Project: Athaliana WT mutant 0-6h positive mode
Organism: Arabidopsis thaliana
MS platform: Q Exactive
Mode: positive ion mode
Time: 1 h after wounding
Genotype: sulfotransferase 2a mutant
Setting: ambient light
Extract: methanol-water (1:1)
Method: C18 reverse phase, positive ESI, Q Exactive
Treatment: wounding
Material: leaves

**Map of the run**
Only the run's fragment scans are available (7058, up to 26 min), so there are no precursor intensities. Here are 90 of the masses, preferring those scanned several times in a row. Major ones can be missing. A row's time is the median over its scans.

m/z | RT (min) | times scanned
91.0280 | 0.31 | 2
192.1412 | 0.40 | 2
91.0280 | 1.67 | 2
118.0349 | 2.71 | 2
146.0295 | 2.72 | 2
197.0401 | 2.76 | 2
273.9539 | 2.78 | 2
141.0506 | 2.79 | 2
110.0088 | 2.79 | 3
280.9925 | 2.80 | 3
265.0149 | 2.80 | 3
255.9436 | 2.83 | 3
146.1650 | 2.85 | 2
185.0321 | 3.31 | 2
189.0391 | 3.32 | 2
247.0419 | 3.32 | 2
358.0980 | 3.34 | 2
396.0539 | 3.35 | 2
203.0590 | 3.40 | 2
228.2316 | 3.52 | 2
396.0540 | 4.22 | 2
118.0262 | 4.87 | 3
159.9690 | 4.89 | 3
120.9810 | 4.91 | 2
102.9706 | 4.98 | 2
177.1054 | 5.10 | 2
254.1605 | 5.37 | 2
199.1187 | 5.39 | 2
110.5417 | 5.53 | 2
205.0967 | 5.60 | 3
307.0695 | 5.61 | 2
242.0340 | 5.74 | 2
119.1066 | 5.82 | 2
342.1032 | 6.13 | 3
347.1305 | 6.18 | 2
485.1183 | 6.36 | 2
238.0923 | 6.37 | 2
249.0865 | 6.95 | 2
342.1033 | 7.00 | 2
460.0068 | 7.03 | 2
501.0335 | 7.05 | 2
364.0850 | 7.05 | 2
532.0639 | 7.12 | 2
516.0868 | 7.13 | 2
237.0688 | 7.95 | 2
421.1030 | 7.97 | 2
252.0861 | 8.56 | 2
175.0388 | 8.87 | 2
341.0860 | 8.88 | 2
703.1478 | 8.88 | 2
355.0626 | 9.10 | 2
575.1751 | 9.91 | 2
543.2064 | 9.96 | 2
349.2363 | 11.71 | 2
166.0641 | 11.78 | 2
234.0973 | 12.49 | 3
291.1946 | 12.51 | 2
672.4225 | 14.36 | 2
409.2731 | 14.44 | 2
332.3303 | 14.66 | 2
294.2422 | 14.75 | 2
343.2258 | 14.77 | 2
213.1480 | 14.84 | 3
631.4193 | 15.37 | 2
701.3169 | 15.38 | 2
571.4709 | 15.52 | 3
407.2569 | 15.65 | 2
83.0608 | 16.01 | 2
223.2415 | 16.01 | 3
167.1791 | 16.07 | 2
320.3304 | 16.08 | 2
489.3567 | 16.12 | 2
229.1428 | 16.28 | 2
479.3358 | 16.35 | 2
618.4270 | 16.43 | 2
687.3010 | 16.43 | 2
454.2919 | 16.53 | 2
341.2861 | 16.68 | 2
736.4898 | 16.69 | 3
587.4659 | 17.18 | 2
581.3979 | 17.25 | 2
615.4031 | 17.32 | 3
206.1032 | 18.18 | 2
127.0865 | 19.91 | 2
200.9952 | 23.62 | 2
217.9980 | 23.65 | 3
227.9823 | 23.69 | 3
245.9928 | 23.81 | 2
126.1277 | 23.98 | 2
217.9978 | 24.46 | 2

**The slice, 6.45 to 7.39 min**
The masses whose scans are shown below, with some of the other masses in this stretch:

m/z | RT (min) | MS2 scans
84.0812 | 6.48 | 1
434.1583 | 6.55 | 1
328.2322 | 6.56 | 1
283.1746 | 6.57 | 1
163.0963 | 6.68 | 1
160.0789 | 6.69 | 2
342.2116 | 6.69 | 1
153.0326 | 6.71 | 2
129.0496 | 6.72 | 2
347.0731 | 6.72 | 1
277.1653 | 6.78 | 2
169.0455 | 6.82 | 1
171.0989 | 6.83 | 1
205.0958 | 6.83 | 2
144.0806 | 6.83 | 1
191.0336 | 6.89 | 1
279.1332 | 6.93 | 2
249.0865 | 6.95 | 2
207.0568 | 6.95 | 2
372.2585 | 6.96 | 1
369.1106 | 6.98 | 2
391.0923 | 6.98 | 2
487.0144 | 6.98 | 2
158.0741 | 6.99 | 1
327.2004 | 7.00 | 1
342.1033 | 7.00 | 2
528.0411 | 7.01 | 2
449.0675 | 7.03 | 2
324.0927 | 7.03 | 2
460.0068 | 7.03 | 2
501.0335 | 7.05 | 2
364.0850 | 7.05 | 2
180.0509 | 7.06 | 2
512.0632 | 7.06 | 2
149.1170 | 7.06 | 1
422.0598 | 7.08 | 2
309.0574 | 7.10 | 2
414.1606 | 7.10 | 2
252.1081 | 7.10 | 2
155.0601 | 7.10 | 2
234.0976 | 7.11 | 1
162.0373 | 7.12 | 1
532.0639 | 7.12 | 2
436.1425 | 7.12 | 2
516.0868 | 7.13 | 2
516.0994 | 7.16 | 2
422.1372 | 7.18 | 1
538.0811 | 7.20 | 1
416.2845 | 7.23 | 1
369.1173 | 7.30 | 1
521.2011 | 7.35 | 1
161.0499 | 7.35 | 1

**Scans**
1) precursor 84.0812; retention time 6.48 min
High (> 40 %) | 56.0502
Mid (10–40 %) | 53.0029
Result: Ion formula C5H10N+; adduct and structure open. Confidence 0.91.
Structure candidates for C5H9N [M+H]+, most likely first: 0.16 Pentanenitrile, CCCCC#N; 0.04 2-methyl-3-methylideneazetidine, C=C1CNC1C; 0.80 not listed
Peak formulas, by exact mass: 56.0502 C3H6N+

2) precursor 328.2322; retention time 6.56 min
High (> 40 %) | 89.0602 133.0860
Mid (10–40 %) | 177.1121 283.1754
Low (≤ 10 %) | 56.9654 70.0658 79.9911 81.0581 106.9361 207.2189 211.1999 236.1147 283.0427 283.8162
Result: [M+NH4]+ of C14H30O7; best candidate, uncertain: CCOCCOCCOCCOCCOCCOCCO. Confidence 0.60.
Structure candidates for C14H30O7 [M+NH4]+, most likely first: 0.60 CCOCCOCCOCCOCCOCCOCCO; 0.40 not listed
Peak formulas, by exact mass: 89.0602 C4H9O2+; 133.0860 C6H13O3+; 177.1121 C8H17O4+; 283.1754 C12H27O7+

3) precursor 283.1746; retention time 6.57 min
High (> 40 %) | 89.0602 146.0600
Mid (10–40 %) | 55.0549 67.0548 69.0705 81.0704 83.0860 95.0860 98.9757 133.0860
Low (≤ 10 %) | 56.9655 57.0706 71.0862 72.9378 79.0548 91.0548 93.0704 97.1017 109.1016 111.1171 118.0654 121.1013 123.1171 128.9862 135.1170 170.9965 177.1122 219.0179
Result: [M+H]+ of C12H26O7; best candidate, uncertain: Hexaethylene glycol, OCCOCCOCCOCCOCCOCCO. Confidence 0.63.
Structure candidates for C12H26O7 [M+H]+, most likely first: 0.63 Hexaethylene glycol, OCCOCCOCCOCCOCCOCCO; 0.37 not listed
Peak formulas, by exact mass: 55.0549 C4H7+; 57.0706 C4H9+; 67.0548 C5H7+; 69.0705 C5H9+; 79.0548 C6H7+; 81.0704 C6H9+; 83.0860 C6H11+; 89.0602 C4H9O2+; 93.0704 C7H9+; 95.0860 C7H11+; 97.1017 C7H13+; 109.1016 C8H13+; 121.1013 C9H13+; 123.1171 C9H15+; 133.0860 C6H13O3+; 135.1170 C10H15+

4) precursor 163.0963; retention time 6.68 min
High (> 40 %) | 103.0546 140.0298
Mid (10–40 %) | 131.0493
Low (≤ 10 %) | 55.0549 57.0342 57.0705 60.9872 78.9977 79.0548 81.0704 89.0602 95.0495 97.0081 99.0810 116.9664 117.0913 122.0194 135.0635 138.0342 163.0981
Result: Fragments with one fitting formula: 117.0913 C6H13O2+, 89.0602 C4H9O2+, 57.0705 C4H9+, 55.0549 C4H7+. No formula scored well. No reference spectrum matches.

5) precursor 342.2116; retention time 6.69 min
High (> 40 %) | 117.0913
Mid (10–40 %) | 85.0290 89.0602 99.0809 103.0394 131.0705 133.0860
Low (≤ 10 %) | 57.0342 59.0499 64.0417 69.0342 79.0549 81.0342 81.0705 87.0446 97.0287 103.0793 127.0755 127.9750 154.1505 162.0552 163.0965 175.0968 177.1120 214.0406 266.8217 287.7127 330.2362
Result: Likely formula C14H28O8 ([M+NH4]+, ion C14H32NO8+). Confidence 0.83.
Peak formulas, by exact mass: 57.0342 C3H5O+; 69.0342 C4H5O+; 79.0549 C6H7+; 81.0705 C6H9+; 85.0290 C4H5O2+; 87.0446 C4H7O2+; 89.0602 C4H9O2+; 97.0287 C5H5O2+; 99.0809 C6H11O+; 103.0394 C4H7O3+; 117.0913 C6H13O2+; 127.0755 C7H11O2+; 131.0705 C6H11O3+; 133.0860 C6H13O3+; 163.0965 C7H15O4+; 175.0968 C8H15O4+; 177.1120 C8H17O4+

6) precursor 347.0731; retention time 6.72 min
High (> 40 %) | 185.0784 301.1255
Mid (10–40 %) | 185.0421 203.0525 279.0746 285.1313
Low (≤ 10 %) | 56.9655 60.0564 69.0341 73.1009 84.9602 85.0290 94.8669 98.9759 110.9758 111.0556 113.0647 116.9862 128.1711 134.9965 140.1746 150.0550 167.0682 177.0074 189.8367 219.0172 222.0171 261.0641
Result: Ion formula probably C15H16NaO8+.

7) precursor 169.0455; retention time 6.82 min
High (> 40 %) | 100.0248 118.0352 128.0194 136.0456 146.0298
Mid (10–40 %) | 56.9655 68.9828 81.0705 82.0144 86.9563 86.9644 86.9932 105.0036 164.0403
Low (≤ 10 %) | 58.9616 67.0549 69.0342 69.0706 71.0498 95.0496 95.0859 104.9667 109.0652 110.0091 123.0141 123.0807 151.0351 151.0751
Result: Probably not a sample metabolite as such: magnesium adduct ion, MgC5H9N2O3+. Confidence 0.85.

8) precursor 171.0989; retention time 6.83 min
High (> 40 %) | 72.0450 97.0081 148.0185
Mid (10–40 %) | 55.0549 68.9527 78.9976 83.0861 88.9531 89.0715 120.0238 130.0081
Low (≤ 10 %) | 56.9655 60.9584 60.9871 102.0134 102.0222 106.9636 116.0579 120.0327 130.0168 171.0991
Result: Ion formula probably C7H16NaO3+. This ion alone may not settle the call. Some main peaks are unassigned, so the spectrum may be mixed.

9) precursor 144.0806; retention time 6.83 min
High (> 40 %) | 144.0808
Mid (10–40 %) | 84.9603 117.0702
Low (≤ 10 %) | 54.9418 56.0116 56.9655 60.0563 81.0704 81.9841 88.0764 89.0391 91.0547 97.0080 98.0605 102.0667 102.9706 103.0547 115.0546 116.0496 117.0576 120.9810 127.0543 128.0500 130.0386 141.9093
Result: Ion formula C10H10N+; adduct and structure open. Confidence 0.98.
Peak formulas, by exact mass: 89.0391 C7H5+; 91.0547 C7H7+; 103.0547 C8H7+; 115.0546 C9H7+; 116.0496 C8H6N+; 117.0576 C8H7N+•; 117.0702 C9H9+; 127.0543 C10H7+; 128.0500 C9H6N+; 144.0808 C10H10N+ precursor

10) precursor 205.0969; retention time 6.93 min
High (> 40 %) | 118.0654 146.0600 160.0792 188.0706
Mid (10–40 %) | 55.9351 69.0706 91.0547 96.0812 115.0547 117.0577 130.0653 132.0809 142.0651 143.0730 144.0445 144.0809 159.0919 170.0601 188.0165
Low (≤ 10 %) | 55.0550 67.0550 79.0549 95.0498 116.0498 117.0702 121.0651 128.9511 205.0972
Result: Likely formula C11H12N2O2 ([M+H]+, ion C11H13N2O2+). Confidence 0.99.
Structure candidates for C11H12N2O2 [M+H]+, most likely first: 0.13 Tryptophan, NC(Cc1c[nH]c2ccccc12)C(=O)O; 0.87 not listed
Peak formulas, by exact mass: 55.0550 C4H7+; 67.0550 C5H7+; 69.0706 C5H9+; 79.0549 C6H7+; 91.0547 C7H7+; 95.0498 C6H7O+; 96.0812 C6H10N+; 115.0547 C9H7+; 116.0498 C8H6N+; 117.0577 C8H7N+•; 117.0702 C9H9+; 118.0654 C8H8N+; 121.0651 C8H9O+; 130.0653 C9H8N+; 132.0809 C9H10N+; 142.0651 C10H8N+; 143.0730 C10H9N+•; 144.0445 C9H6NO+; 144.0809 C10H10N+; 146.0600 C9H8NO+; 159.0919 C10H11N2+; 170.0601 C11H8NO+; 188.0706 C11H10NO2+; 205.0972 C11H13N2O2+ precursor

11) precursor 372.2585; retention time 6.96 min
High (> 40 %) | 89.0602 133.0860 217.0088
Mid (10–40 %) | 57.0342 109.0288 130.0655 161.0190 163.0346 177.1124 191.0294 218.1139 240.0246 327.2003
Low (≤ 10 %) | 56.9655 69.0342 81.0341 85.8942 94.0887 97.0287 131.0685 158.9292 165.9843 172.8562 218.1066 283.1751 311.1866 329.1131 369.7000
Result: Fragments with one fitting formula: 130.0655 C9H8N+, 109.0288 C6H5O2+, 97.0287 C5H5O2+, 89.0602 C4H9O2+, 81.0341 C5H5O+, 69.0342 C4H5O+, 57.0342 C3H5O+. No formula scored well. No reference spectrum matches.

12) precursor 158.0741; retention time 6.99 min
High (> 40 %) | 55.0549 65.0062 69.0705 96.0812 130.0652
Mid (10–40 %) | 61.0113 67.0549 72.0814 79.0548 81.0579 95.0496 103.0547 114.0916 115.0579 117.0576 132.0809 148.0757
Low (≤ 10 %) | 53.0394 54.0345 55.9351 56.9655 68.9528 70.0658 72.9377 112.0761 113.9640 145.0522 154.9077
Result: Ion formula probably C6H12N3S+. Confidence 0.61.
Peak formulas, by exact mass: 53.0394 C4H5+; 54.0345 C3H4N+; 55.0549 C4H7+; 61.0113 C2H5S+; 67.0549 C5H7+; 69.0705 C5H9+; 70.0658 C4H8N+; 72.0814 C4H10N+; 96.0812 C6H10N+

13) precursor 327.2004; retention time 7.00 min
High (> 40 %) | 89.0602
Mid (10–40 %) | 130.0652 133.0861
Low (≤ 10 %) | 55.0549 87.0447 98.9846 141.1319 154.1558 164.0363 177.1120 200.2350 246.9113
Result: C14H30O8, seen as [M+H]+; assigned to heptaethylene glycol, OCCOCCOCCOCCOCCOCCOCCO. Confidence 0.94.
Structure candidates for C14H30O8 [M+H]+, most likely first: 0.94 heptaethylene glycol, OCCOCCOCCOCCOCCOCCOCCO; 0.06 not listed
Peak formulas, by exact mass: 89.0602 C4H9O2+ (*CCOCCO); 133.0861 C6H13O3+ (*CCOCCOCCO); 177.1120 C8H17O4+ (*CCOCCOCCOCCO)

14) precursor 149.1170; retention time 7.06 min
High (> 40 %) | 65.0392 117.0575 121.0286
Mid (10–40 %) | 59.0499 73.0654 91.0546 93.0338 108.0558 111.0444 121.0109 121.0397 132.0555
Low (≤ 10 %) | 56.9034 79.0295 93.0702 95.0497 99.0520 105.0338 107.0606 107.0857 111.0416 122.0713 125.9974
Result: Ion formula probably C7H17O3+.

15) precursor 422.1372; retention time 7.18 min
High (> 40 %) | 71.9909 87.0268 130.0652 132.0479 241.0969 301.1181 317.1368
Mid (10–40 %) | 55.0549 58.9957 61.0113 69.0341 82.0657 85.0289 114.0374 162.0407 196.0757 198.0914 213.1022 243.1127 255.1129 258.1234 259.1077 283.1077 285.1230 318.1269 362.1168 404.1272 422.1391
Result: Likely formula C19H23N3O6S ([M+H]+, ion C19H24N3O6S+). Confidence 0.79.
Peak formulas, by exact mass: 55.0549 C4H7+; 58.9957 C2H3S+; 61.0113 C2H5S+; 69.0341 C4H5O+; 71.9909 C2H2NS+; 82.0657 C5H8N+; 85.0289 C4H5O2+; 87.0268 C4H7S+; 114.0374 C5H8NS+; 130.0652 C9H8N+; 132.0479 C5H10NOS+; 162.0407 C5H8NO5+; 213.1022 C13H13N2O+; 241.0969 C14H13N2O2+; 243.1127 C14H15N2O2+; 255.1129 C15H15N2O2+; 258.1234 C14H16N3O2+; 259.1077 C14H15N2O3+; 283.1077 C16H15N2O3+; 301.1181 C16H17N2O4+; 317.1368 C16H19N3O4+•; 318.1269 C16H20N3O2S+; 362.1168 C17H20N3O4S+; 404.1272 C19H22N3O5S+; 422.1391 C19H24N3O6S+ precursor

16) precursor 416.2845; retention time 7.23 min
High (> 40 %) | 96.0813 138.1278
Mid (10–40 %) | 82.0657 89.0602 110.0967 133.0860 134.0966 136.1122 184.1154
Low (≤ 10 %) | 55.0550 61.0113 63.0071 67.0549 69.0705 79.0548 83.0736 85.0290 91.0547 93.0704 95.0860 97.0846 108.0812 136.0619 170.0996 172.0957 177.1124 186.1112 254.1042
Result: Fragments with one fitting formula: 138.1278 C9H16N+, 136.1122 C9H14N+, 136.0619 C5H6N5+, 134.0966 C9H12N+, 110.0967 C7H12N+, 108.0812 C7H10N+, 96.0813 C6H10N+, 93.0704 C7H9+, 91.0547 C7H7+, 89.0602 C4H9O2+, 85.0290 C4H5O2+, 82.0657 C5H8N+, 79.0548 C6H7+, 69.0705 C5H9+, 55.0550 C4H7+. No formula scored well. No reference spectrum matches.

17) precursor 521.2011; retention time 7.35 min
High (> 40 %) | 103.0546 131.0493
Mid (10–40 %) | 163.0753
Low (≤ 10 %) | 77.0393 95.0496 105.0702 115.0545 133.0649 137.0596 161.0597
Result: Ion formula C26H33O11+; adduct and structure open. Confidence 1.00.
Peak formulas, by exact mass: 95.0496 C6H7O+; 103.0546 C8H7+; 105.0702 C8H9+; 131.0493 C9H7O+; 161.0597 C10H9O2+; 163.0753 C10H11O2+

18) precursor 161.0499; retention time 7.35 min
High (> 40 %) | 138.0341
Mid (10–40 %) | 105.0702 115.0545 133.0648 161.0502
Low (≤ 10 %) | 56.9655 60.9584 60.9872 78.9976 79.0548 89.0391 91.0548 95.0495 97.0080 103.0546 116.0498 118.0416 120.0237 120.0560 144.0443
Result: Fragments with one fitting formula: 79.0548 C6H7+. No formula scored well. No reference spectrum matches.

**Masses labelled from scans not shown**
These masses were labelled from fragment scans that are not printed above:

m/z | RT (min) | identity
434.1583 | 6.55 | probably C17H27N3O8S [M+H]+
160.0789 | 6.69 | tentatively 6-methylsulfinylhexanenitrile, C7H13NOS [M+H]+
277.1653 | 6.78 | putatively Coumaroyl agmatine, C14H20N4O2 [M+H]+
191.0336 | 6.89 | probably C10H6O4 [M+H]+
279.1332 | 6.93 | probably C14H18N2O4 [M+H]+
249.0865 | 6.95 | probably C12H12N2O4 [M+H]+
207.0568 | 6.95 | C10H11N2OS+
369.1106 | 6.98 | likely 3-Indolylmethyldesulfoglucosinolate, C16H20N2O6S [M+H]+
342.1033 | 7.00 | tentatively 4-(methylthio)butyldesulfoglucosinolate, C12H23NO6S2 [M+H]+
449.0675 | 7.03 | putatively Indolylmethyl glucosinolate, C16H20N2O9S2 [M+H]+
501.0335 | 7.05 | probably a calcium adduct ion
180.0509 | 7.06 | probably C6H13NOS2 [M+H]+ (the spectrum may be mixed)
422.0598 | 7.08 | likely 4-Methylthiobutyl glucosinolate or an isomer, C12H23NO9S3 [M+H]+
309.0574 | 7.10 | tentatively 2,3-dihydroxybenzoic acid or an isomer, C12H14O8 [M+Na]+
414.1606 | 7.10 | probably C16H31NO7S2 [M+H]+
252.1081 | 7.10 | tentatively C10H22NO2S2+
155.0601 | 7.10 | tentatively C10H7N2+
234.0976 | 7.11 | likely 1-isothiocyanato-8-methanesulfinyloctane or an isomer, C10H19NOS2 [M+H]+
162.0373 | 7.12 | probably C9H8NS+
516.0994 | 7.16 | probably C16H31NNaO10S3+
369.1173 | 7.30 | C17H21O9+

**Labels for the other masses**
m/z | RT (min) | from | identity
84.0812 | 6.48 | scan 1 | C5H10N+
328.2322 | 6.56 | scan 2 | tentatively CCOCCOCCOCCOCCOCCOCCO, C14H30O7 [M+NH4]+, usually a lab contaminant
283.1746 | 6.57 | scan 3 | tentatively Hexaethylene glycol, C12H26O7 [M+H]+, usually a lab contaminant
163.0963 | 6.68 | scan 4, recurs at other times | no label (perhaps background, or a peak's tail)
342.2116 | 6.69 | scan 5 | probably C14H28O8 [M+NH4]+
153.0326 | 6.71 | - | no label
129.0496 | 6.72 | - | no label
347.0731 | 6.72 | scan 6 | tentatively C15H16NaO8+
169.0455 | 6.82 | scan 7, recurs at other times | probably a magnesium adduct ion (perhaps background, or a peak's tail)
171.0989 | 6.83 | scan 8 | tentatively C7H16NaO3+ (the spectrum may be mixed)
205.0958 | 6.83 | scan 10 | probably C11H12N2O2 [M+H]+
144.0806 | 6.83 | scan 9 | C10H10N+
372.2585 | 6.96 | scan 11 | no label
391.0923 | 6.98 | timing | probably [M+Na]+ of the molecule that gives 369.1106 (likely 3-Indolylmethyldesulfoglucosinolate)
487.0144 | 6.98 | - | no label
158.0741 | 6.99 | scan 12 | tentatively C6H12N3S+
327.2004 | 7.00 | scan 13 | heptaethylene glycol, C14H30O8 [M+H]+, usually a lab contaminant
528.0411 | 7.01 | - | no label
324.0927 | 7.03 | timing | probably [M+H-H2O]+ of the molecule that gives 342.1033 (tentatively 4-(methylthio)butyldesulfoglucosinolate)
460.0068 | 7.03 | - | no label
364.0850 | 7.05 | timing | probably [M+Na]+ of the molecule that gives 342.1033 (tentatively 4-(methylthio)butyldesulfoglucosinolate)
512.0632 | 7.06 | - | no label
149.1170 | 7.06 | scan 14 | tentatively C7H17O3+
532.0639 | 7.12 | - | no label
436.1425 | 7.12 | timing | probably [M+Na]+ of the molecule that gives 414.1606 (C16H31NO7S2)
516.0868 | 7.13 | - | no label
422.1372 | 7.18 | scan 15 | probably C19H23N3O6S [M+H]+
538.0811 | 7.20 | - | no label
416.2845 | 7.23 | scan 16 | no label
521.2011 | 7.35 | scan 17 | C26H33O11+
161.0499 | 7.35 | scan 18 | no label

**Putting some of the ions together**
- At 6.98 min, 2 masses probably come from one molecule, likely 3-Indolylmethyldesulfoglucosinolate (C16H20N2O6S): 369.1106 [M+H]+ and 391.0923 [M+Na]+.
- At 7.00 min, 3 masses probably come from one molecule, tentatively 4-(methylthio)butyldesulfoglucosinolate (C12H23NO6S2): 342.1033 [M+H]+, 364.0850 [M+Na]+ and 324.0927 [M+H-H2O]+.
- At 7.10 min, 2 masses probably come from one molecule, C16H31NO7S2: 414.1606 [M+H]+ and 436.1425 [M+Na]+.